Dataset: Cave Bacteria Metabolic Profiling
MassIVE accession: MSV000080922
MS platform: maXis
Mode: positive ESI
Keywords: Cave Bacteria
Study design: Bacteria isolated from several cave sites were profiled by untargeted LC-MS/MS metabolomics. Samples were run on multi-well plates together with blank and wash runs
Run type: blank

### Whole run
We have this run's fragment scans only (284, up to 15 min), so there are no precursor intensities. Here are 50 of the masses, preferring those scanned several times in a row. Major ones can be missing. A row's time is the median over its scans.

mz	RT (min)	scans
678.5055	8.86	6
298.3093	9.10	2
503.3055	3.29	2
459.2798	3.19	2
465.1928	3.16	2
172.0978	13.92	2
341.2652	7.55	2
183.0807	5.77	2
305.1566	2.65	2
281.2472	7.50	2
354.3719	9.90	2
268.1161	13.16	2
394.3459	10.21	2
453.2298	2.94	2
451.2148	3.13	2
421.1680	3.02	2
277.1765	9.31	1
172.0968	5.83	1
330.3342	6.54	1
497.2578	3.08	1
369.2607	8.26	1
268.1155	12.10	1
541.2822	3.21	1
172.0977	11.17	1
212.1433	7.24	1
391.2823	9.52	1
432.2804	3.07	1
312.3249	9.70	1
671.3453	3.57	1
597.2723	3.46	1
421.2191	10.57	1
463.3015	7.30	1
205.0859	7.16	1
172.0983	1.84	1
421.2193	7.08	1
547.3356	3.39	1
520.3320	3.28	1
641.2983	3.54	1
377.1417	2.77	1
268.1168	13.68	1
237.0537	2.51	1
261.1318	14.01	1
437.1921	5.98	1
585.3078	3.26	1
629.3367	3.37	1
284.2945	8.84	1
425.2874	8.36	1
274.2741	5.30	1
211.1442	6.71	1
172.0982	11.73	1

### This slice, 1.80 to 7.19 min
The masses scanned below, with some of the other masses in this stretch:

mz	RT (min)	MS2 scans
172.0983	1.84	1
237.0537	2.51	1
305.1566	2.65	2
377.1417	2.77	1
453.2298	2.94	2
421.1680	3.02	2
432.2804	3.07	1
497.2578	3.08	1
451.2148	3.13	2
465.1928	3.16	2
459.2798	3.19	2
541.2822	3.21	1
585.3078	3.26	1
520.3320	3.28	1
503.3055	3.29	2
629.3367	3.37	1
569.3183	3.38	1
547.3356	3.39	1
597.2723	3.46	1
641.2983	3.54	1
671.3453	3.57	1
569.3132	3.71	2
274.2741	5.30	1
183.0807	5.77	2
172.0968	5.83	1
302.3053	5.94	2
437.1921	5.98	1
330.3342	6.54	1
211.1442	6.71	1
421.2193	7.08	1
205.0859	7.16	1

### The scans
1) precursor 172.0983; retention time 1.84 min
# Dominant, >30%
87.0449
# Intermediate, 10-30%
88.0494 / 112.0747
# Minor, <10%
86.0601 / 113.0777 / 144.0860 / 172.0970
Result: Composition C8H14NO3+; not identified further. A better scan would help confirm this.
Assigned peaks: 112.0747 C6H10NO+ (loss of C2H4O2) | 87.0449 C4H7O2+ (loss of C4H7NO) | 86.0601 C4H8NO+ (loss of C4H6O2)

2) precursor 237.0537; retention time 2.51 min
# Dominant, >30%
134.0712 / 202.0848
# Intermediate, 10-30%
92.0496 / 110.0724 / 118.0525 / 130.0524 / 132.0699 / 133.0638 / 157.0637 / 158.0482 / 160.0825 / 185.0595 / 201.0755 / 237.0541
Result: Ion formula probably C10H10ClN4O+.
Assigned peaks: 237.0541 C10H10ClN4O+ precursor | 201.0755 C10H9N4O+ (loss of HCl) | 134.0712 C7H8N3+ | 110.0724 C5H8N3+ | 92.0496 C6H6N+

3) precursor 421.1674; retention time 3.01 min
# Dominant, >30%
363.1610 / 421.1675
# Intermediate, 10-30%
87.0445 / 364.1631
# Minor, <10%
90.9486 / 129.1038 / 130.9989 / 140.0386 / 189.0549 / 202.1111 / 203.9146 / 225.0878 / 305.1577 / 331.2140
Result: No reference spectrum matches. No confident formula. Low-mass fragments fit 87.0445 C4H7O2+.

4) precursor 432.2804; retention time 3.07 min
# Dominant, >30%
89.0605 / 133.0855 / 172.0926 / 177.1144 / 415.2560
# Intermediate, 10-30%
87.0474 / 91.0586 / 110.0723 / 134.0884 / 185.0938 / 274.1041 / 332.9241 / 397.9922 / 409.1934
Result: Composition C18H42NO10+; not identified further. A better scan would help confirm this.

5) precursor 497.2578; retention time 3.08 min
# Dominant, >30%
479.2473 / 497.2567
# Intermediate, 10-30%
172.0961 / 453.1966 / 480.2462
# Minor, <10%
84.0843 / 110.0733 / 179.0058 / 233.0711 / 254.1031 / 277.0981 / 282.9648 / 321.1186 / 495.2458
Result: Ion formula probably C23H37N4O8+. Another ion of the same compound would help confirm this.
Assigned peaks: 497.2567 C23H37N4O8+ precursor | 479.2473 C23H35N4O7+ (loss of H2O) | 453.1966 C20H29N4O8+ (loss of C3H8) | 321.1186 C14H17N4O5+ | 254.1031 C12H16NO5+

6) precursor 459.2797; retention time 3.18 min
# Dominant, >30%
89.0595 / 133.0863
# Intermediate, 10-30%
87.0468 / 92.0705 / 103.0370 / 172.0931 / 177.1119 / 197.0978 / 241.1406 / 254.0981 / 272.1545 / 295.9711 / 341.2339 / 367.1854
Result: Likely decaethylene glycol, OCCOCCOCCOCCOCCOCCOCCOCCOCCOCCO (C20H42O11, [M+H]+).
Assigned peaks: 341.2339 C19H33O5+ | 197.0978 C14H13O+ | 177.1119 C8H17O4+ from *CCOCCOCCOCCO | 133.0863 C6H13O3+ from *CCOCCOCCO | 89.0595 C4H9O2+ from *CCOCCO
Structure candidates for C20H42O11 [M+H]+, most likely first: decaethylene glycol, OCCOCCOCCOCCOCCOCCOCCOCCOCCOCCO, p=83% | not listed, p=17%

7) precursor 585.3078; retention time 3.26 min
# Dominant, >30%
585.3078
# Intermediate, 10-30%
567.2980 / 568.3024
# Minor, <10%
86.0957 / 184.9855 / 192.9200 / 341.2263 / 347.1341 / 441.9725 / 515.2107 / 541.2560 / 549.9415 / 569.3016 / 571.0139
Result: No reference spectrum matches. No confident formula. Neutral losses: H2O to 567.2980. Low-mass fragments fit 86.0957 C5H12N+.

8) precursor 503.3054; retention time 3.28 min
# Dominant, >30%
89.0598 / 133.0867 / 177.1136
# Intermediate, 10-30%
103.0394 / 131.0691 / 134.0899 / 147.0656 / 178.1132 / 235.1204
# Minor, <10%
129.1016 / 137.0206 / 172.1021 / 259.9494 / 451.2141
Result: Likely undecaethylene glycol, OCCOCCOCCOCCOCCOCCOCCOCCOCCOCCOCCO (C22H46O12, [M+H]+).
Assigned peaks: 235.1204 C10H19O6+ | 177.1136 C8H17O4+ from *CCOCCOCCOCCO | 147.0656 C6H11O4+ | 133.0867 C6H13O3+ from *CCOCCOCCO | 131.0691 C6H11O3+ | 103.0394 C4H7O3+ | 89.0598 C4H9O2+ from *CCOCCO
Structure candidates for C22H46O12 [M+H]+, most likely first: undecaethylene glycol, OCCOCCOCCOCCOCCOCCOCCOCCOCCOCCOCCO, p=85% | not listed, p=15%

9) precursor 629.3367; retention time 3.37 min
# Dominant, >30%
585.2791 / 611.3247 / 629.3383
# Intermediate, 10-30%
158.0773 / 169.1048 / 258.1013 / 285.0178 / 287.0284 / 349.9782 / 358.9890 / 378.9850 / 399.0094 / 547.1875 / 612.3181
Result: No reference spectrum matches. No confident formula. Neutral losses: H2O to 611.3247.

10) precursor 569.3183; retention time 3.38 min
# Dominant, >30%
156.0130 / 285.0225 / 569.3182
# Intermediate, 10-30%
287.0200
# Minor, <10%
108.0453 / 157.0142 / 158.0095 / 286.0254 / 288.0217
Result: Ion formula probably C24H50NaO13+. Another ion of the same compound would help confirm this.

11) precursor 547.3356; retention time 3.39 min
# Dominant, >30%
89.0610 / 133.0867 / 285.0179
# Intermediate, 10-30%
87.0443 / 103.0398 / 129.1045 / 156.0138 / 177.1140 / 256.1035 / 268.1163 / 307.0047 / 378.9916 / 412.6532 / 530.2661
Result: Likely dodecaethylene glycol, OCCOCCOCCOCCOCCOCCOCCOCCOCCOCCOCCOCCO (C24H50O13, [M+H]+). Much of the strong signal is not assigned to this ion.

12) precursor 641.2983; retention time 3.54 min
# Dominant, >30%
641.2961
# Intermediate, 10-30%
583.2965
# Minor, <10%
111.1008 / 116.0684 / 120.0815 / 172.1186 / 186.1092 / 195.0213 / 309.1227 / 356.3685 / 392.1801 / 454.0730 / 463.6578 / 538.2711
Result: Ion formula probably C34H42N4NaO7+. Another ion of the same compound would help confirm this.
Assigned peaks: 641.2961 C34H42N4NaO7+ precursor | 186.1092 C7H17NNaO3+ | 120.0815 C8H10N+

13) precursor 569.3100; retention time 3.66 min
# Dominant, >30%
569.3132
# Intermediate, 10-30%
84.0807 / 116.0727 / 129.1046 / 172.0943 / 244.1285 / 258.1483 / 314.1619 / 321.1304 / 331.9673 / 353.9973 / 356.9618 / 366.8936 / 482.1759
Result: Ion formula probably C29H41N6O6+. Another ion of the same compound would help confirm this.
Assigned peaks: 569.3132 C29H41N6O6+ precursor | 258.1483 C16H20NO2+ | 244.1285 C10H18N3O4+ | 84.0807 C5H10N+

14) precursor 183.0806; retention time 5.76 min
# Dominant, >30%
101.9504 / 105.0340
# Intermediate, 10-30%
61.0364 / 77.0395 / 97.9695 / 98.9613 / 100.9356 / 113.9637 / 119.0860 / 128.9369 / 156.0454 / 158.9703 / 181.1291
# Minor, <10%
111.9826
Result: [M+H]+ of C13H10O; best candidate, uncertain: Benzophenone, O=C(c1ccccc1)c1ccccc1. Much of the strong signal is not assigned to this ion.

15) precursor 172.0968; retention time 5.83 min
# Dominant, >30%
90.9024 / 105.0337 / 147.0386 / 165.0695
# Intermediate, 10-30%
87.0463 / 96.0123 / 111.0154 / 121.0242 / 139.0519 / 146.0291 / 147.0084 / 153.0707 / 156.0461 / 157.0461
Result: Ion formula probably C8H14NO3+. Much of the strong signal is not assigned to this ion.

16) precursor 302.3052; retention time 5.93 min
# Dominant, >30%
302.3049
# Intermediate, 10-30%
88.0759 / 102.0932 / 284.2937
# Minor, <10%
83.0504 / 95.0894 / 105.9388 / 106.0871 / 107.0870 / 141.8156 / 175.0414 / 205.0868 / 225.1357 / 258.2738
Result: Ion formula probably C18H40NO2+.

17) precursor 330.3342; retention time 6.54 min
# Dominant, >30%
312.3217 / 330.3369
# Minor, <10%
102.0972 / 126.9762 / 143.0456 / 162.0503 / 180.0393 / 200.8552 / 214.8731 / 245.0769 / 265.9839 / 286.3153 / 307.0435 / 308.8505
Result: Ion formula probably C20H44NO2+. A better scan would help confirm this.

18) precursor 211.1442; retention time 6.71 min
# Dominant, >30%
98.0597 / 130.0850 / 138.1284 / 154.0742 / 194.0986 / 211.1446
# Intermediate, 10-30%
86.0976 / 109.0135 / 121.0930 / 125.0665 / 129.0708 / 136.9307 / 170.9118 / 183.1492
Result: Ion formula probably C11H19N2O2+. Much of the strong signal is not assigned to this ion.

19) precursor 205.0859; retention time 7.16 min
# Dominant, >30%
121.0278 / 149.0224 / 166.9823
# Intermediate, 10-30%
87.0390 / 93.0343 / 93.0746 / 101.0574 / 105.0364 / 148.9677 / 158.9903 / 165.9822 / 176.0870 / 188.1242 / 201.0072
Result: Ion formula probably C12H13O3+. Much of the strong signal is not assigned to this ion.

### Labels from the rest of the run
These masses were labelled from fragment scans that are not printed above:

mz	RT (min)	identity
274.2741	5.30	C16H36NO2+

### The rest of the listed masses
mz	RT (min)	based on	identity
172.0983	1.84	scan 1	probably C8H14NO3+
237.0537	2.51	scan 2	tentatively C10H10ClN4O+
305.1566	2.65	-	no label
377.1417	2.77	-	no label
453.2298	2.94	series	likely a PEG-type polymer or detergent, in a series 44.026 Da apart in neutral mass
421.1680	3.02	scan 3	no label
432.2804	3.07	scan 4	probably C18H42NO10+
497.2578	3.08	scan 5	tentatively C23H37N4O8+
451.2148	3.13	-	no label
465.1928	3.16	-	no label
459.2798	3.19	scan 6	likely decaethylene glycol, C20H42O11 [M+H]+, usually a lab contaminant
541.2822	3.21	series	likely a PEG-type polymer or detergent, in a series 44.026 Da apart in neutral mass
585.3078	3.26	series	likely a PEG-type polymer or detergent, in a series 44.026 Da apart in neutral mass
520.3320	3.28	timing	probably [M+NH4]+ of the molecule that gives 503.3055 (likely undecaethylene glycol), usually a lab contaminant
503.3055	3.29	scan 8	likely undecaethylene glycol, C22H46O12 [M+H]+, usually a lab contaminant
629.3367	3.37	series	likely a PEG-type polymer or detergent, in a series 44.026 Da apart in neutral mass
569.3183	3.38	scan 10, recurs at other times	tentatively C24H50NaO13+ (perhaps background, or a peak's tail)
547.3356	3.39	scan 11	likely dodecaethylene glycol, C24H50O13 [M+H]+ (the spectrum may be mixed), usually a lab contaminant
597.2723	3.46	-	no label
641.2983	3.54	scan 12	tentatively C34H42N4NaO7+
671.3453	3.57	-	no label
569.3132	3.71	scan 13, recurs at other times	tentatively C29H41N6O6+ (perhaps background, or a peak's tail)
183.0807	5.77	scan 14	tentatively Benzophenone, C13H10O [M+H]+ (the spectrum may be mixed), usually a lab contaminant
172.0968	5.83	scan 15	tentatively C8H14NO3+ (the spectrum may be mixed)
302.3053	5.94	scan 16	tentatively C18H40NO2+
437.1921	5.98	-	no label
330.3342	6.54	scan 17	tentatively C20H44NO2+
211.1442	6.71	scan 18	tentatively C11H19N2O2+ (the spectrum may be mixed)
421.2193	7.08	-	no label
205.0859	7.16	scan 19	tentatively C12H13O3+ (the spectrum may be mixed)

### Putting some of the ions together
- At 3.29 min, 2 masses probably come from one molecule, likely undecaethylene glycol (C22H46O12), usually a lab contaminant: 503.3055 [M+H]+ and 520.3320 [M+NH4]+.